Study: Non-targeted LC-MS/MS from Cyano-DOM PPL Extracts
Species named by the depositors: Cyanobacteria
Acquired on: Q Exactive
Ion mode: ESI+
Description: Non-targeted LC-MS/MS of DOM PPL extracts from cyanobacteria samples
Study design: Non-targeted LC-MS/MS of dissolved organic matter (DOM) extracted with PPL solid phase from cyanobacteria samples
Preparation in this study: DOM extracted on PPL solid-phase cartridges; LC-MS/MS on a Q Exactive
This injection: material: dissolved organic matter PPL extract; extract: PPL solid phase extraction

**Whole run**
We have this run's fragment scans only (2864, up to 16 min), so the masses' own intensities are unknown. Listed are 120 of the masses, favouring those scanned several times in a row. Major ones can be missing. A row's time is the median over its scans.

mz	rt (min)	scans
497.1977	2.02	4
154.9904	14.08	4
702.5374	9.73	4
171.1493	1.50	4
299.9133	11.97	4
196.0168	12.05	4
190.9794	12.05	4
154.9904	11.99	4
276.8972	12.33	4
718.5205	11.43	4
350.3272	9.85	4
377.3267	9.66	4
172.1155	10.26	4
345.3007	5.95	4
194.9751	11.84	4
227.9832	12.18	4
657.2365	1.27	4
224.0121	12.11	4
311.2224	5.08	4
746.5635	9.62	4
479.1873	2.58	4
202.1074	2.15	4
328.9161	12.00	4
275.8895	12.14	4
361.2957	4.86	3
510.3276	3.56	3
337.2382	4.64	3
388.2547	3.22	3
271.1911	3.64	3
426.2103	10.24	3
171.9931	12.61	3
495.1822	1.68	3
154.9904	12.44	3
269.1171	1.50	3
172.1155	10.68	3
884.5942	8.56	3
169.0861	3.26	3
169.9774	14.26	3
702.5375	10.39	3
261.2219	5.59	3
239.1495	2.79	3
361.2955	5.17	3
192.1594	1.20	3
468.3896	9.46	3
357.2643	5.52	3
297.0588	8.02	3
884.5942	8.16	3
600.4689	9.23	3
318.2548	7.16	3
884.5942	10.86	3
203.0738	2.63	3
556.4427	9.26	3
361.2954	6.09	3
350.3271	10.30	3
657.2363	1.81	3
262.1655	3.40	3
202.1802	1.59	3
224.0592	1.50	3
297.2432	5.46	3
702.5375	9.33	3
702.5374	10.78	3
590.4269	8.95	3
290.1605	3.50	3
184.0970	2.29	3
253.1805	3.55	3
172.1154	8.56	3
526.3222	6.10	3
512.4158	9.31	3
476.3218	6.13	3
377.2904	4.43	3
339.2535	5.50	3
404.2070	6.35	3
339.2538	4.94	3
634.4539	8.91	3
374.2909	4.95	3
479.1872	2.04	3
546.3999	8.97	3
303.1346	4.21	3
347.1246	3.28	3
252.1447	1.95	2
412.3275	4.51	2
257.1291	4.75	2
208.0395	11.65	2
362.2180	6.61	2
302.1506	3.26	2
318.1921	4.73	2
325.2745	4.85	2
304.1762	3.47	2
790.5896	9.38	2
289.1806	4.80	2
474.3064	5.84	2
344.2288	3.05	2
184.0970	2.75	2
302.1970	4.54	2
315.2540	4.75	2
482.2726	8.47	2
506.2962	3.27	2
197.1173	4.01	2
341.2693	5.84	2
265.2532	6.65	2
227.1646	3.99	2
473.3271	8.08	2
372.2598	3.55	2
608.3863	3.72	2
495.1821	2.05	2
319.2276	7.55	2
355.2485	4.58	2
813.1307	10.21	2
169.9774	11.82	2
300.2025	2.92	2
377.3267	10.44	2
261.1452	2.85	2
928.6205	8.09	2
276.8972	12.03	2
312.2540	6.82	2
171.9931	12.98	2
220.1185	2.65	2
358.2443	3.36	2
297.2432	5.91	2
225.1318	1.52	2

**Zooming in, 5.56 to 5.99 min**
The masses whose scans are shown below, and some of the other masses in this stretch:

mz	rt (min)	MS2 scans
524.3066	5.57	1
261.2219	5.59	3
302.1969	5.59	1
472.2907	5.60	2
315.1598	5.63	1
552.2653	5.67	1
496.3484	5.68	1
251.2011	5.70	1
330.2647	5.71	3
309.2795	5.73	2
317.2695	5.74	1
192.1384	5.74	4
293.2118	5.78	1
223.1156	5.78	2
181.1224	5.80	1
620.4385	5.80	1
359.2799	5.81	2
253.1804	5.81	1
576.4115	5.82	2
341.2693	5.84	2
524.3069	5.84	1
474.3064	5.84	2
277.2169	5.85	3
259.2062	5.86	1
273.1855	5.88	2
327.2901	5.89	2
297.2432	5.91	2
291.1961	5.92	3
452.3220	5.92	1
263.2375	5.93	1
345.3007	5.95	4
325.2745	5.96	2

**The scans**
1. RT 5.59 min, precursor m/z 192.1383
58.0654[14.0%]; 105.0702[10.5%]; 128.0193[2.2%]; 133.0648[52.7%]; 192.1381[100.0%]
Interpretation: Composition C12H18NO+; not identified further. Estimated probability 0.91.
Fragment ions: 58.0654 = C3H8N+; 105.0702 = C8H9+ loss of C4H9NO; 133.0648 = C9H9O+ loss of C3H9N; 192.1381 = precursor

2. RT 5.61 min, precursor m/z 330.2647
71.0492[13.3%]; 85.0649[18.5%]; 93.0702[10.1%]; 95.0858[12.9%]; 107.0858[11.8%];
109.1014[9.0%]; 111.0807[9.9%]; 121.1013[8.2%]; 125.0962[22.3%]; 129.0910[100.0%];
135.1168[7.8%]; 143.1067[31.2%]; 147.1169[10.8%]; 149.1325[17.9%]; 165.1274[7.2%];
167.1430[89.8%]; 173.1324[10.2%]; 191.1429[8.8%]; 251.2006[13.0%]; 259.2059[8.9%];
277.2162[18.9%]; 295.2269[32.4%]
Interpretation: Composition C18H36NO4+; not identified further. Estimated probability 0.94.
Fragment ions: 71.0492 = C4H7O+; 85.0649 = C5H9O+; 93.0702 = C7H9+; 95.0858 = C7H11+; 107.0858 = C8H11+; 109.1014 = C8H13+; 111.0807 = C7H11O+; 121.1013 = C9H13+; 125.0962 = C8H13O+; 129.0910 = C7H13O2+; 135.1168 = C10H15+; 143.1067 = C8H15O2+; 147.1169 = C11H15+; 149.1325 = C11H17+; 165.1274 = C11H17O+; 167.1430 = C11H19O+; 173.1324 = C13H17+; 251.2006 = C16H27O2+; 259.2059 = C18H27O+; 277.2162 = C18H29O2+ loss of 2 H2O + NH3; 295.2269 = C18H31O3+ loss of H2O + NH3

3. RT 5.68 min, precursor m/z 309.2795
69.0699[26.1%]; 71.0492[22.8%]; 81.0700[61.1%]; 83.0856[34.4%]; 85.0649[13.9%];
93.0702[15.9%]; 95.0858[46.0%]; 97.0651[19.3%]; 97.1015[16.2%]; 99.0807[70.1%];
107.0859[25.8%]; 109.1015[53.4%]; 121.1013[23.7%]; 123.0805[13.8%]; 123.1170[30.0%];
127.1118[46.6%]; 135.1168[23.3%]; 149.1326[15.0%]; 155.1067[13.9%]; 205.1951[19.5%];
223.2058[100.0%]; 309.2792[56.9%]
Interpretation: Ion C20H37O2+, likely [M+H]+ of C20H36O2; structure open. Estimated probability 0.77.
Fragment ions: 69.0699 = C5H9+; 71.0492 = C4H7O+; 81.0700 = C6H9+; 83.0856 = C6H11+; 85.0649 = C5H9O+; 93.0702 = C7H9+; 95.0858 = C7H11+; 97.0651 = C6H9O+; 97.1015 = C7H13+; 99.0807 = C6H11O+; 107.0859 = C8H11+; 109.1015 = C8H13+; 121.1013 = C9H13+; 123.0805 = C8H11O+; 123.1170 = C9H15+; 127.1118 = C8H15O+; 135.1168 = C10H15+; 149.1326 = C11H17+; 155.1067 = C9H15O2+; 205.1951 = C15H25+; 223.2058 = C15H27O+ loss of C5H10O; 309.2792 = precursor

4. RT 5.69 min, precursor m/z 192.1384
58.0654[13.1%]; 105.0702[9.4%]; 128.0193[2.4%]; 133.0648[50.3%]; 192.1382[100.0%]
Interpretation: Composition C12H18NO+; not identified further. Estimated probability 0.91.
Fragment ions: 58.0654 = C3H8N+; 105.0702 = C8H9+ loss of C4H9NO; 133.0648 = C9H9O+ loss of C3H9N; 192.1382 = precursor

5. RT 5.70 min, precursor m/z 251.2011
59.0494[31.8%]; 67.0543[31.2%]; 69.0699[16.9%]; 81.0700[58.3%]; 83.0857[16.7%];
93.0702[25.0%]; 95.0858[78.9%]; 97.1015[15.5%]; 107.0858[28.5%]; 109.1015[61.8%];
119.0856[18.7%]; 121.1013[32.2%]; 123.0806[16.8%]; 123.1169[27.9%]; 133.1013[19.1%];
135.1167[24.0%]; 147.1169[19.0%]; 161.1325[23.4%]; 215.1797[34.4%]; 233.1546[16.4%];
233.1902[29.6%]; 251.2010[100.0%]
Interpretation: Composition C16H27O2+; not identified further. Estimated probability 1.00.
Fragment ions: 59.0494 = C3H7O+; 67.0543 = C5H7+; 69.0699 = C5H9+; 81.0700 = C6H9+; 83.0857 = C6H11+; 93.0702 = C7H9+; 95.0858 = C7H11+; 97.1015 = C7H13+; 107.0858 = C8H11+; 109.1015 = C8H13+; 119.0856 = C9H11+; 121.1013 = C9H13+; 123.0806 = C8H11O+; 123.1169 = C9H15+; 133.1013 = C10H13+; 135.1167 = C10H15+; 147.1169 = C11H15+; 161.1325 = C12H17+ loss of C4H10O2; 215.1797 = C16H23+ loss of 2 H2O; 233.1902 = C16H25O+ loss of H2O; 251.2010 = precursor

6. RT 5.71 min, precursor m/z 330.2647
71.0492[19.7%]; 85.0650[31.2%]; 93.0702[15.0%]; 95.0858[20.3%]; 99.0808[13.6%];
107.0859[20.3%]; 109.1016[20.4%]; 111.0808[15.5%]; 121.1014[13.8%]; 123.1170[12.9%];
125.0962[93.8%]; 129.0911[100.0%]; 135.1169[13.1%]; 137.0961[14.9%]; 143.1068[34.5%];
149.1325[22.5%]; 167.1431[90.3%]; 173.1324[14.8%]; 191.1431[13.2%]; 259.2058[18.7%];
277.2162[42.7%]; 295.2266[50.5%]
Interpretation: Composition C18H36NO4+; not identified further. Estimated probability 0.94.
Fragment ions: 71.0492 = C4H7O+; 85.0650 = C5H9O+; 93.0702 = C7H9+; 95.0858 = C7H11+; 99.0808 = C6H11O+; 107.0859 = C8H11+; 109.1016 = C8H13+; 111.0808 = C7H11O+; 121.1014 = C9H13+; 123.1170 = C9H15+; 125.0962 = C8H13O+; 129.0911 = C7H13O2+; 135.1169 = C10H15+; 137.0961 = C9H13O+; 143.1068 = C8H15O2+; 149.1325 = C11H17+; 167.1431 = C11H19O+; 173.1324 = C13H17+; 259.2058 = C18H27O+; 277.2162 = C18H29O2+ loss of 2 H2O + NH3; 295.2266 = C18H31O3+ loss of H2O + NH3

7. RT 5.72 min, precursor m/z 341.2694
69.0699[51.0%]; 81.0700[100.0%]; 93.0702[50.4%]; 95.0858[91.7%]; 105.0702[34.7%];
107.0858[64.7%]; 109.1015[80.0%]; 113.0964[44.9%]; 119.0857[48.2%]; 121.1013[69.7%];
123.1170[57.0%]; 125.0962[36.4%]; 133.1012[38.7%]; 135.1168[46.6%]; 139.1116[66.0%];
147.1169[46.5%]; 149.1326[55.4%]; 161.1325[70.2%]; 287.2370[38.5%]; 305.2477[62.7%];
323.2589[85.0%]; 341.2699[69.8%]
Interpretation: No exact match. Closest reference: FA 18:2;O ([M+H]+ 297.2424), shifted by +44.0262 (+C2H4O). (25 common, 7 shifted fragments) So [M+H]+ of C20H36O4. The scaffold is a hypothesis.
Fragment ions: 69.0699 = C5H9+; 81.0700 = C6H9+; 93.0702 = C7H9+; 95.0858 = C7H11+; 105.0702 = C8H9+; 107.0858 = C8H11+; 109.1015 = C8H13+; 113.0964 = C7H13O+; 119.0857 = C9H11+; 121.1013 = C9H13+; 123.1170 = C9H15+; 125.0962 = C8H13O+; 133.1012 = C10H13+; 135.1168 = C10H15+; 139.1116 = C9H15O+; 147.1169 = C11H15+; 149.1326 = C11H17+; 161.1325 = C12H17+; 287.2370 = C20H31O+ loss of 3 H2O; 305.2477 = C20H33O2+ loss of 2 H2O; 323.2589 = C20H35O3+ loss of H2O; 341.2699 = precursor

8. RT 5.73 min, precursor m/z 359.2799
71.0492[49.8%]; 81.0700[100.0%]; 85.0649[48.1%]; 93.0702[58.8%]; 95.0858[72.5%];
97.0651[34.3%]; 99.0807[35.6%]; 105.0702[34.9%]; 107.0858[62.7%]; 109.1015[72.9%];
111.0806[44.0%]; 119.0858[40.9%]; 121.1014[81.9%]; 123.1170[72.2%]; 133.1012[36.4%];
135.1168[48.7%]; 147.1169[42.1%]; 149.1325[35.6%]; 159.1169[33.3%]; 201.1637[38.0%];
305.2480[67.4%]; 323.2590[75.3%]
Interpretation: Ion C20H39O5+, likely [M+H]+ of C20H38O5; structure open. Estimated probability 0.91. Class: Prenol lipids.
Fragment ions: 71.0492 = C4H7O+; 81.0700 = C6H9+; 85.0649 = C5H9O+; 93.0702 = C7H9+; 95.0858 = C7H11+; 97.0651 = C6H9O+; 99.0807 = C6H11O+; 105.0702 = C8H9+; 107.0858 = C8H11+; 109.1015 = C8H13+; 111.0806 = C7H11O+; 119.0858 = C9H11+; 121.1014 = C9H13+; 123.1170 = C9H15+; 133.1012 = C10H13+; 135.1168 = C10H15+; 147.1169 = C11H15+; 149.1325 = C11H17+; 159.1169 = C12H15+; 305.2480 = C20H33O2+ loss of 3 H2O; 323.2590 = C20H35O3+ loss of 2 H2O

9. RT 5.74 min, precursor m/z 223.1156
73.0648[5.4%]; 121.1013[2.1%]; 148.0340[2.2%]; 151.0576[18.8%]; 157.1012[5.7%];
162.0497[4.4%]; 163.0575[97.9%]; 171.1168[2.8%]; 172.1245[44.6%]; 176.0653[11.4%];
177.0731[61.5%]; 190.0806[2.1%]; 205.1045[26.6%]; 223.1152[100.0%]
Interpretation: Composition C13H19OS+; not identified further. Estimated probability 1.00. Class: Thiophenols.
Fragment ions: 73.0648 = C4H9O+; 151.0576 = C9H11S+ loss of C4H8O; 157.1012 = C12H13+; 163.0575 = C10H11S+ loss of C3H8O; 172.1245 = C13H16+•; 176.0653 = C11H12S+•; 177.0731 = C11H13S+ loss of C2H6O; 205.1045 = C13H17S+ loss of H2O; 223.1152 = precursor

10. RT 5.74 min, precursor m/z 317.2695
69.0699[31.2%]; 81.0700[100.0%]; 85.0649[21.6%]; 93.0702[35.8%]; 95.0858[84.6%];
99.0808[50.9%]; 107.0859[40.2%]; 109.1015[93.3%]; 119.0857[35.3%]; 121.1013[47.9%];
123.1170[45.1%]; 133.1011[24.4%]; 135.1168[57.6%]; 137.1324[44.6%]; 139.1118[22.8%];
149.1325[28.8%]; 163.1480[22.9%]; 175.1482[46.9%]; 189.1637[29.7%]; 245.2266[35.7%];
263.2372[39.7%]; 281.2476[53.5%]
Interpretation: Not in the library, but it fragments like FA 18:1;O2 offset by +2.0157 = +H2. (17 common, 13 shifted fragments) Likely C18H36O4, observed as [M+H]+. The formula is firmer than the structure.
Fragment ions: 69.0699 = C5H9+; 81.0700 = C6H9+; 85.0649 = C5H9O+; 93.0702 = C7H9+; 95.0858 = C7H11+; 99.0808 = C6H11O+; 107.0859 = C8H11+; 109.1015 = C8H13+; 119.0857 = C9H11+; 121.1013 = C9H13+; 123.1170 = C9H15+; 133.1011 = C10H13+; 135.1168 = C10H15+; 137.1324 = C10H17+; 139.1118 = C9H15O+; 149.1325 = C11H17+; 263.2372 = C18H31O+ loss of 3 H2O; 281.2476 = C18H33O2+ loss of 2 H2O

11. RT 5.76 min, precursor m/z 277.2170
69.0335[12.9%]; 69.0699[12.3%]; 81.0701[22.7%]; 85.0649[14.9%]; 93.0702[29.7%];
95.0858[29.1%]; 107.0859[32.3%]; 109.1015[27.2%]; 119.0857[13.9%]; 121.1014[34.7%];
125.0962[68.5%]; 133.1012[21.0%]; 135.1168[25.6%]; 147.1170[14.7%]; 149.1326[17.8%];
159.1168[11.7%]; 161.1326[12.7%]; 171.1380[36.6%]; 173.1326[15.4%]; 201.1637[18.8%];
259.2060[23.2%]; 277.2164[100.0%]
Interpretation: Composition C18H29O2+; not identified further. May be an in-source fragment. Estimated probability 1.00.
Fragment ions: 69.0335 = C4H5O+; 69.0699 = C5H9+; 81.0701 = C6H9+; 85.0649 = C5H9O+; 93.0702 = C7H9+; 95.0858 = C7H11+; 107.0859 = C8H11+; 109.1015 = C8H13+; 119.0857 = C9H11+; 121.1014 = C9H13+; 125.0962 = C8H13O+; 133.1012 = C10H13+; 135.1168 = C10H15+; 147.1170 = C11H15+; 149.1326 = C11H17+; 159.1168 = C12H15+; 161.1326 = C12H17+; 171.1380 = C10H19O2+; 173.1326 = C13H17+; 201.1637 = C15H21+ loss of C3H8O2; 259.2060 = C18H27O+ loss of H2O; 277.2164 = precursor

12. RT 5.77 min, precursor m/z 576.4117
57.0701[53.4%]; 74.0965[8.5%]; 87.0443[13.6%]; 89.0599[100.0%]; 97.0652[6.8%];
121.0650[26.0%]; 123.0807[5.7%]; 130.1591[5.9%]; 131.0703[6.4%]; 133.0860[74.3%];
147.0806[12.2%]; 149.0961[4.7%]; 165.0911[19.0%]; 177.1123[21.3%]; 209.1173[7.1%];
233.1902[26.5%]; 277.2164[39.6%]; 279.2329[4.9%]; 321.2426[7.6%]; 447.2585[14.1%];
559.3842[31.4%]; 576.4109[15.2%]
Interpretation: Composition C30H58NO9+; not identified further. Estimated probability 1.00.
Fragment ions: 57.0701 = C4H9+; 87.0443 = C4H7O2+; 89.0599 = C4H9O2+; 97.0652 = C6H9O+; 121.0650 = C8H9O+; 123.0807 = C8H11O+; 131.0703 = C6H11O3+; 133.0860 = C6H13O3+; 147.0806 = C10H11O+; 149.0961 = C10H13O+; 165.0911 = C10H13O2+; 177.1123 = C8H17O4+; 209.1173 = C12H17O3+; 233.1902 = C16H25O+; 277.2164 = C18H29O2+; 279.2329 = C18H31O2+; 447.2585 = C22H39O9+; 559.3842 = C30H55O9+ loss of NH3; 576.4109 = precursor

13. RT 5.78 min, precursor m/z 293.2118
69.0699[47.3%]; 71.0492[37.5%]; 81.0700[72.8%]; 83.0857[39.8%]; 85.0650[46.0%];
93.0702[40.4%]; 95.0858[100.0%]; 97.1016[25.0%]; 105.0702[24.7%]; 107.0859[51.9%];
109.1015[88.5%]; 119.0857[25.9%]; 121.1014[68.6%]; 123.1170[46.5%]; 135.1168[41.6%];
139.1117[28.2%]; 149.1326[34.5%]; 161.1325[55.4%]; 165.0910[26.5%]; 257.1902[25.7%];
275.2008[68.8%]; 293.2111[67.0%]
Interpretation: Composition C18H29O3+; not identified further. Estimated probability 1.00.
Fragment ions: 69.0699 = C5H9+; 71.0492 = C4H7O+; 81.0700 = C6H9+; 83.0857 = C6H11+; 85.0650 = C5H9O+; 93.0702 = C7H9+; 95.0858 = C7H11+; 97.1016 = C7H13+; 105.0702 = C8H9+; 107.0859 = C8H11+; 109.1015 = C8H13+; 119.0857 = C9H11+; 121.1014 = C9H13+; 123.1170 = C9H15+; 135.1168 = C10H15+; 139.1117 = C9H15O+; 149.1326 = C11H17+; 161.1325 = C12H17+; 165.0910 = C10H13O2+; 257.1902 = C18H25O+ loss of 2 H2O; 275.2008 = C18H27O2+ loss of H2O; 293.2111 = precursor

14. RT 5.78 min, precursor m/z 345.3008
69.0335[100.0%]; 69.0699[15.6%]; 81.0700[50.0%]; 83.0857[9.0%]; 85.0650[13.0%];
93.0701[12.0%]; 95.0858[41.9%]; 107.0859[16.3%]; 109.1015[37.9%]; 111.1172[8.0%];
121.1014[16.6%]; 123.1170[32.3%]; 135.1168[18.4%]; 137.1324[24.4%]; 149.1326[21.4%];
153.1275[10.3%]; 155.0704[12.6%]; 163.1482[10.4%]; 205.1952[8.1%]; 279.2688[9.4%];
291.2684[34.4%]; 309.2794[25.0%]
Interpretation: Ion C20H41O4+, likely [M+H]+ of C20H40O4; structure open. Estimated probability 0.86.
Fragment ions: 69.0335 = C4H5O+; 69.0699 = C5H9+; 81.0700 = C6H9+; 83.0857 = C6H11+; 85.0650 = C5H9O+; 93.0701 = C7H9+; 95.0858 = C7H11+; 107.0859 = C8H11+; 109.1015 = C8H13+; 111.1172 = C8H15+; 121.1014 = C9H13+; 123.1170 = C9H15+; 135.1168 = C10H15+; 137.1324 = C10H17+; 149.1326 = C11H17+; 153.1275 = C10H17O+; 163.1482 = C12H19+; 279.2688 = C19H35O+; 291.2684 = C20H35O+ loss of 3 H2O; 309.2794 = C20H37O2+ loss of 2 H2O

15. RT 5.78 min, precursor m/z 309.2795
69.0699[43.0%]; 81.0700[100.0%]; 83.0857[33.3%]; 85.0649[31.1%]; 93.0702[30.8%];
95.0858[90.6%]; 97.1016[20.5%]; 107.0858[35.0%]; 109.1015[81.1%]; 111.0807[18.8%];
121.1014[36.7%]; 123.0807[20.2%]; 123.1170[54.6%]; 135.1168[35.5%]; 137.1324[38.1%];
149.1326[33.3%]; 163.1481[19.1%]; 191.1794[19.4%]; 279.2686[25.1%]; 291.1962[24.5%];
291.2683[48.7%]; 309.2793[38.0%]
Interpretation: Composition C20H37O2+; not identified further. Estimated probability 1.00. Class: Fatty Acyls.
Fragment ions: 69.0699 = C5H9+; 81.0700 = C6H9+; 83.0857 = C6H11+; 85.0649 = C5H9O+; 93.0702 = C7H9+; 95.0858 = C7H11+; 97.1016 = C7H13+; 107.0858 = C8H11+; 109.1015 = C8H13+; 111.0807 = C7H11O+; 121.1014 = C9H13+; 123.0807 = C8H11O+; 123.1170 = C9H15+; 135.1168 = C10H15+; 137.1324 = C10H17+; 149.1326 = C11H17+; 163.1481 = C12H19+; 191.1794 = C14H23+; 279.2686 = C19H35O+ loss of CH2O; 291.2683 = C20H35O+ loss of H2O; 309.2793 = precursor

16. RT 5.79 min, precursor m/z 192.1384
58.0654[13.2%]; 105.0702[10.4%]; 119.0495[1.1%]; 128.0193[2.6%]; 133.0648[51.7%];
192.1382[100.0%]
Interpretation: Composition C12H18NO+; not identified further. Estimated probability 0.91.
Fragment ions: 58.0654 = C3H8N+; 105.0702 = C8H9+ loss of C4H9NO; 133.0648 = C9H9O+ loss of C3H9N; 192.1382 = precursor

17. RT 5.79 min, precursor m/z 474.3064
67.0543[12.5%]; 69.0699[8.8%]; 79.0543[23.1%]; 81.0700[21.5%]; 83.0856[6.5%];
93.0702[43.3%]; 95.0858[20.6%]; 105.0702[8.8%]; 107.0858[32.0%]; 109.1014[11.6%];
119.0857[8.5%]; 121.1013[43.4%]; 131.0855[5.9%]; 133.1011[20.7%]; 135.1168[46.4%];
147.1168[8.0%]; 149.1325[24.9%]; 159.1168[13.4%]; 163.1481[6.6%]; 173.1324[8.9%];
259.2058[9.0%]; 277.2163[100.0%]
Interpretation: Ion C24H44NO8+, likely [M+NH4]+ of C24H40O8; structure open. Estimated probability 0.96.
Fragment ions: 67.0543 = C5H7+; 69.0699 = C5H9+; 79.0543 = C6H7+; 81.0700 = C6H9+; 83.0856 = C6H11+; 93.0702 = C7H9+; 95.0858 = C7H11+; 105.0702 = C8H9+; 107.0858 = C8H11+; 109.1014 = C8H13+; 119.0857 = C9H11+; 121.1013 = C9H13+; 131.0855 = C10H11+; 133.1011 = C10H13+; 135.1168 = C10H15+; 147.1168 = C11H15+; 149.1325 = C11H17+; 159.1168 = C12H15+; 163.1481 = C12H19+; 173.1324 = C13H17+; 259.2058 = C18H27O+; 277.2163 = C18H29O2+

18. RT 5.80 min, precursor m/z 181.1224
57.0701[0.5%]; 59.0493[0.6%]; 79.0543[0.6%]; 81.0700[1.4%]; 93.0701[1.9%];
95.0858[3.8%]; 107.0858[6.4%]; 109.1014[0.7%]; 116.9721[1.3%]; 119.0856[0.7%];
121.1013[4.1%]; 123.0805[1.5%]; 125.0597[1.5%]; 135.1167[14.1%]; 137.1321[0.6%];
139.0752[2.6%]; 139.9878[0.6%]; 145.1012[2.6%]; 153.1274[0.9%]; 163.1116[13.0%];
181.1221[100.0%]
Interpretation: Neutral formula C11H16O2 ([M+H]+); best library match Dihydroactinidiolide, SMILES CC1(C)CCCC2(C)OC(=O)C=C12. Belongs to Organoheterocyclic compounds > Benzofurans.
Fragment ions: 59.0493 = C3H7O+; 81.0700 = C6H9+; 93.0701 = C7H9+ loss of C4H8O2; 95.0858 = C7H11+ loss of C4H6O2; 107.0858 = C8H11+ loss of C3H6O2; 109.1014 = C8H13+ loss of C3H4O2; 119.0856 = C9H11+ loss of C2H6O2; 121.1013 = C9H13+ loss of C2H4O2; 123.0805 = C8H11O+ loss of C3H6O; 125.0597 = C7H9O2+ loss of C4H8; 135.1167 = C10H15+ loss of CH2O2; 137.1321 = C10H17+ loss of CO2; 139.0752 = C8H11O2+ loss of C3H6; 145.1012 = C11H13+ loss of 2 H2O; 153.1274 = C10H17O+ loss of CO; 163.1116 = C11H15O+ loss of H2O; 181.1221 = precursor

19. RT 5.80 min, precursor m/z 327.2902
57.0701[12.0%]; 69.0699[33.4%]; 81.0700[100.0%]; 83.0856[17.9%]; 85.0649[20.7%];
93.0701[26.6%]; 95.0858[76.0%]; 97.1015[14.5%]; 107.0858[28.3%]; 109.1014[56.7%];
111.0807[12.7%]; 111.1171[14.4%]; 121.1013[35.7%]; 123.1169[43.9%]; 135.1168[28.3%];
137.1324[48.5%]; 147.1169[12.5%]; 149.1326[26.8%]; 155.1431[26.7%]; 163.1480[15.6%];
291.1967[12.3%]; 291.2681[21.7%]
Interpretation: Appears at about the same time as scan 14, and together they fit one molecule, C20H40O4, as [M+H]+ there and [M+H-H2O]+ here. So this ion is probably C20H39O3+.
Fragment ions: 57.0701 = C4H9+; 69.0699 = C5H9+; 81.0700 = C6H9+; 83.0856 = C6H11+; 85.0649 = C5H9O+; 93.0701 = C7H9+; 95.0858 = C7H11+; 97.1015 = C7H13+; 107.0858 = C8H11+; 109.1014 = C8H13+; 111.0807 = C7H11O+; 111.1171 = C8H15+; 121.1013 = C9H13+; 123.1169 = C9H15+; 135.1168 = C10H15+; 137.1324 = C10H17+; 147.1169 = C11H15+; 149.1326 = C11H17+; 155.1431 = C10H19O+; 163.1480 = C12H19+; 291.2681 = C20H35O+ loss of 2 H2O

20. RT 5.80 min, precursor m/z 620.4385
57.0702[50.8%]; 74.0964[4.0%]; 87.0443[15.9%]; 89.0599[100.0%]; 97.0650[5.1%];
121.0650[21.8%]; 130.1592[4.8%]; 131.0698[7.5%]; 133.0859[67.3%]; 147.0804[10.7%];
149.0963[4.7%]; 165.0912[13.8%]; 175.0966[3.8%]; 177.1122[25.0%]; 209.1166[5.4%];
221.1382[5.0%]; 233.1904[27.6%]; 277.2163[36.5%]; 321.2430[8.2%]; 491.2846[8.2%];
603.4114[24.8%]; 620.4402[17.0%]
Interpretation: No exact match. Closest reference: Nonoxynol-9, CCCCCCCCCc1ccc(OCCOCCOCCOCCOCCOCCOCCOCCOCCO)cc1 ([M+NH4]+ 634.4525), shifted by -14.0157 (-CH2). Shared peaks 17, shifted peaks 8. Likely C32H58O10, observed as [M+NH4]+. Most simply one CH2 fewer (demethylated form or lower homolog), position undetermined. The scaffold is a hypothesis.
Fragment ions: 57.0702 = C4H9+; 87.0443 = C4H7O2+; 89.0599 = C4H9O2+; 121.0650 = C8H9O+; 131.0698 = C6H11O3+; 133.0859 = C6H13O3+; 147.0804 = C10H11O+; 149.0963 = C10H13O+; 165.0912 = C10H13O2+; 175.0966 = C8H15O4+; 177.1122 = C8H17O4+; 209.1166 = C12H17O3+; 221.1382 = C10H21O5+; 233.1904 = C16H25O+; 277.2163 = C18H29O2+; 321.2430 = C20H33O3+; 491.2846 = C24H43O10+; 603.4114 = C32H59O10+ loss of NH3; 620.4402 = precursor

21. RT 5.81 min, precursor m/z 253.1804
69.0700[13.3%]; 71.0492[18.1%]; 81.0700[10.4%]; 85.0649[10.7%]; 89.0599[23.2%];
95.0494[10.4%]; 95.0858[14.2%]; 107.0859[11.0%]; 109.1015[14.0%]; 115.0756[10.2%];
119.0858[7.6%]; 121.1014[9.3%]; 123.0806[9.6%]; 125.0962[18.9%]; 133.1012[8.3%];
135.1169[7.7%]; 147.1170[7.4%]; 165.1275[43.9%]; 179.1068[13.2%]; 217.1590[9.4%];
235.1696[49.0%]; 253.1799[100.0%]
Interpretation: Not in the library, but it fragments like b-Caryophyllene oxide (C=C1CCC2OC2(C)CCC2C1CC2(C)C) offset by +31.9898 = +O2. 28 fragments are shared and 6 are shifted. That gives C15H24O3 ([M+H]+). The scaffold is a hypothesis.
Fragment ions: 69.0700 = C5H9+; 71.0492 = C4H7O+; 81.0700 = C6H9+; 85.0649 = C5H9O+; 95.0494 = C6H7O+; 95.0858 = C7H11+; 107.0859 = C8H11+; 109.1015 = C8H13+; 115.0756 = C6H11O2+; 119.0858 = C9H11+; 121.1014 = C9H13+; 123.0806 = C8H11O+; 125.0962 = C8H13O+; 133.1012 = C10H13+; 135.1169 = C10H15+; 147.1170 = C11H15+; 165.1275 = C11H17O+ loss of C4H8O2; 179.1068 = C11H15O2+ loss of C4H10O; 235.1696 = C15H23O2+ loss of H2O; 253.1799 = precursor

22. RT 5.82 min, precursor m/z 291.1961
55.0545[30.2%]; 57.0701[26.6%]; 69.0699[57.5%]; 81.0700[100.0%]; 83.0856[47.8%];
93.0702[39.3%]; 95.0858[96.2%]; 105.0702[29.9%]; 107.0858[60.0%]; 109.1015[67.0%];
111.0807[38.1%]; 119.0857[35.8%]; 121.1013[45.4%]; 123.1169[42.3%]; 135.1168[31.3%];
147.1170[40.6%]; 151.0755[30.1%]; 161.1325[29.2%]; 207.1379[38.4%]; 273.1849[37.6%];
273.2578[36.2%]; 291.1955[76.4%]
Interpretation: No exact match. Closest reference: FA 18:4 ([M+H]+ 277.2162), shifted by +13.9793 (+O -H2). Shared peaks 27, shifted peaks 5. Likely C18H26O3, observed as [M+H]+. The link is tentative.
Fragment ions: 55.0545 = C4H7+; 57.0701 = C4H9+; 69.0699 = C5H9+; 81.0700 = C6H9+; 83.0856 = C6H11+; 93.0702 = C7H9+; 95.0858 = C7H11+; 105.0702 = C8H9+; 107.0858 = C8H11+; 109.1015 = C8H13+; 111.0807 = C7H11O+; 119.0857 = C9H11+; 121.1013 = C9H13+; 123.1169 = C9H15+; 135.1168 = C10H15+; 147.1170 = C11H15+; 151.0755 = C9H11O2+; 161.1325 = C12H17+; 273.1849 = C18H25O2+ loss of H2O; 291.1955 = precursor

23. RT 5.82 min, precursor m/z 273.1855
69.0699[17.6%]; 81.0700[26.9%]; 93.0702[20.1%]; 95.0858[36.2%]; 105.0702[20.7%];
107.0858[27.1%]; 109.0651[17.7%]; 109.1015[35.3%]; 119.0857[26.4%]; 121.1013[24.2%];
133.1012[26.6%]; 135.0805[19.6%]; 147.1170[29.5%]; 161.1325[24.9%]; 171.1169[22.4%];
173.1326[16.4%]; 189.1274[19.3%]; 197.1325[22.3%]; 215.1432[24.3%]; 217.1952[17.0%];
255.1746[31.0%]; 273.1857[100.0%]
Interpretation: Composition C18H25O2+; not identified further. Estimated probability 0.99.
Fragment ions: 69.0699 = C5H9+; 81.0700 = C6H9+; 93.0702 = C7H9+; 95.0858 = C7H11+; 105.0702 = C8H9+; 107.0858 = C8H11+; 109.0651 = C7H9O+; 109.1015 = C8H13+; 119.0857 = C9H11+; 121.1013 = C9H13+; 133.1012 = C10H13+; 135.0805 = C9H11O+; 147.1170 = C11H15+; 161.1325 = C12H17+; 171.1169 = C13H15+; 173.1326 = C13H17+; 189.1274 = C13H17O+ loss of C5H8O; 197.1325 = C15H17+ loss of C3H8O2; 215.1432 = C15H19O+ loss of C3H6O; 217.1952 = C16H25+ loss of C2O2; 255.1746 = C18H23O+ loss of H2O; 273.1857 = precursor

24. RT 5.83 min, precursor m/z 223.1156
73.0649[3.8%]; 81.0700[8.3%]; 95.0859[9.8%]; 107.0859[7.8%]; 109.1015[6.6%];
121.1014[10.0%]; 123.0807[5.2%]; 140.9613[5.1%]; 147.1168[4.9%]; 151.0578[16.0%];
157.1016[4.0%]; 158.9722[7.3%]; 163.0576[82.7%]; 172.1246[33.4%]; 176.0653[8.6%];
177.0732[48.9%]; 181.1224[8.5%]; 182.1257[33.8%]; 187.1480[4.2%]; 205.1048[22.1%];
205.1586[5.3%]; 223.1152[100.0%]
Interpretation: Composition C13H19OS+; not identified further. Estimated probability 0.97.
Fragment ions: 73.0649 = C4H9O+; 81.0700 = C6H9+; 95.0859 = C7H11+; 107.0859 = C8H11+; 109.1015 = C8H13+; 121.1014 = C9H13+; 123.0807 = C8H11O+; 147.1168 = C11H15+ loss of C2H4OS; 151.0578 = C9H11S+ loss of C4H8O; 157.1016 = C12H13+; 163.0576 = C10H11S+ loss of C3H8O; 172.1246 = C13H16+•; 176.0653 = C11H12S+•; 177.0732 = C11H13S+ loss of C2H6O; 205.1048 = C13H17S+ loss of H2O; 223.1152 = precursor

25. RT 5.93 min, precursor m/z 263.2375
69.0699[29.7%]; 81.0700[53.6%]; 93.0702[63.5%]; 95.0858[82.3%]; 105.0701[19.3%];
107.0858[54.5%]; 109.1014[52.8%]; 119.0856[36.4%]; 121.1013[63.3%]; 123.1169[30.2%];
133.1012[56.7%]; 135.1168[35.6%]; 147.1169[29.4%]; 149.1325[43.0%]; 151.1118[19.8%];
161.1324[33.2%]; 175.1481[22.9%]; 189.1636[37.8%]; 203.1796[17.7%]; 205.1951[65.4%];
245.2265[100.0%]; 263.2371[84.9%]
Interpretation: Composition C18H31O+; not identified further. Estimated probability 1.00.
Fragment ions: 69.0699 = C5H9+; 81.0700 = C6H9+; 93.0702 = C7H9+; 95.0858 = C7H11+; 105.0701 = C8H9+; 107.0858 = C8H11+; 109.1014 = C8H13+; 119.0856 = C9H11+; 121.1013 = C9H13+; 123.1169 = C9H15+; 133.1012 = C10H13+; 135.1168 = C10H15+; 147.1169 = C11H15+; 149.1325 = C11H17+; 151.1118 = C10H15O+; 161.1324 = C12H17+; 175.1481 = C13H19+ loss of C5H12O; 189.1636 = C14H21+ loss of C4H10O; 203.1796 = C15H23+ loss of C3H8O; 205.1951 = C15H25+ loss of C3H6O; 245.2265 = C18H29+ loss of H2O; 263.2371 = precursor

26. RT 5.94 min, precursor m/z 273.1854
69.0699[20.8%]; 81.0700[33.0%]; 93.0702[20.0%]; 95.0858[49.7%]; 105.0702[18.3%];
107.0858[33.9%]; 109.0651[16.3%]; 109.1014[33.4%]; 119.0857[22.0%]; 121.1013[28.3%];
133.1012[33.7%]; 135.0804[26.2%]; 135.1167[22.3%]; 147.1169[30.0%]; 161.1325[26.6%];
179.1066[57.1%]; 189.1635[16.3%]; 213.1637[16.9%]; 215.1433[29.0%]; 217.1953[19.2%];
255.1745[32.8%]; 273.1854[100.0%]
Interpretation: Composition C18H25O2+; not identified further. Estimated probability 1.00.
Fragment ions: 69.0699 = C5H9+; 81.0700 = C6H9+; 93.0702 = C7H9+; 95.0858 = C7H11+; 105.0702 = C8H9+; 107.0858 = C8H11+; 109.0651 = C7H9O+; 109.1014 = C8H13+; 119.0857 = C9H11+; 121.1013 = C9H13+; 133.1012 = C10H13+; 135.0804 = C9H11O+; 135.1167 = C10H15+; 147.1169 = C11H15+; 161.1325 = C12H17+; 179.1066 = C11H15O2+ loss of C7H10; 189.1635 = C14H21+ loss of C4H4O2; 213.1637 = C16H21+ loss of C2H4O2; 215.1433 = C15H19O+ loss of C3H6O; 217.1953 = C16H25+ loss of C2O2; 255.1745 = C18H23O+ loss of H2O; 273.1854 = precursor

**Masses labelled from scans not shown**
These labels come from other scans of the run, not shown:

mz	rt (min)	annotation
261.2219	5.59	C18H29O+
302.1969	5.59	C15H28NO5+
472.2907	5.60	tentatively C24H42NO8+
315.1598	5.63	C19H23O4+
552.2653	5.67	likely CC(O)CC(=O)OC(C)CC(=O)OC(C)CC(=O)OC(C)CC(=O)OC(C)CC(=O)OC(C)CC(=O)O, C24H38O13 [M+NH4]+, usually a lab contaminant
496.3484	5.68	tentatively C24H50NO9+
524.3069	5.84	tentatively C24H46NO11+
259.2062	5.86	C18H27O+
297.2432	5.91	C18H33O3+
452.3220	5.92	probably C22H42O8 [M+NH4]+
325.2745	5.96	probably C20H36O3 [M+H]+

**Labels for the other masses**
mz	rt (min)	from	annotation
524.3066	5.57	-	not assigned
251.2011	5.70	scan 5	C16H27O2+
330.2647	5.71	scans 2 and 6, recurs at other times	C18H36NO4+ (perhaps background, or a peak's tail)
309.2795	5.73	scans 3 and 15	probably C20H36O2 [M+H]+
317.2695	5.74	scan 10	probably C18H36O4 [M+H]+
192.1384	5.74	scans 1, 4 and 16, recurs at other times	C12H18NO+ (perhaps background, or a peak's tail)
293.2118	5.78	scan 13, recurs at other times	C18H29O3+ (perhaps background, or a peak's tail)
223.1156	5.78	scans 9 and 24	C13H19OS+
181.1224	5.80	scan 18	putatively Dihydroactinidiolide, C11H16O2 [M+H]+
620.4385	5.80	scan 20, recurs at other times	probably C32H58O10 [M+NH4]+ (perhaps background, or a peak's tail)
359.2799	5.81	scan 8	probably C20H38O5 [M+H]+
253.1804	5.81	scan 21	probably C15H24O3 [M+H]+
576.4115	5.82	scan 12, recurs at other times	C30H58NO9+ (perhaps background, or a peak's tail)
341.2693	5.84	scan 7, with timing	probably [M+H-H2O]+ of the molecule that gives 359.2799 (C20H38O5)
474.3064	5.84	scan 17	probably C24H40O8 [M+NH4]+
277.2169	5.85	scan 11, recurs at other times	C18H29O2+ (perhaps background, or a peak's tail)
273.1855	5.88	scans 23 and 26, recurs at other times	C18H25O2+ (perhaps background, or a peak's tail)
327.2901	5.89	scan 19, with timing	probably [M+H-H2O]+ of the molecule that gives 345.3007 (C20H40O4)
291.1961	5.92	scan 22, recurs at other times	probably C18H26O3 [M+H]+ (perhaps background, or a peak's tail)
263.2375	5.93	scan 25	C18H31O+
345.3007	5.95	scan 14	probably C20H40O4 [M+H]+

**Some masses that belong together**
- At 5.81 min, 2 masses probably come from one molecule, C20H38O5: 359.2799 [M+H]+ and 341.2693 [M+H-H2O]+.
- At 5.95 min, 2 masses probably come from one molecule, C20H40O4: 345.3007 [M+H]+ and 327.2901 [M+H-H2O]+.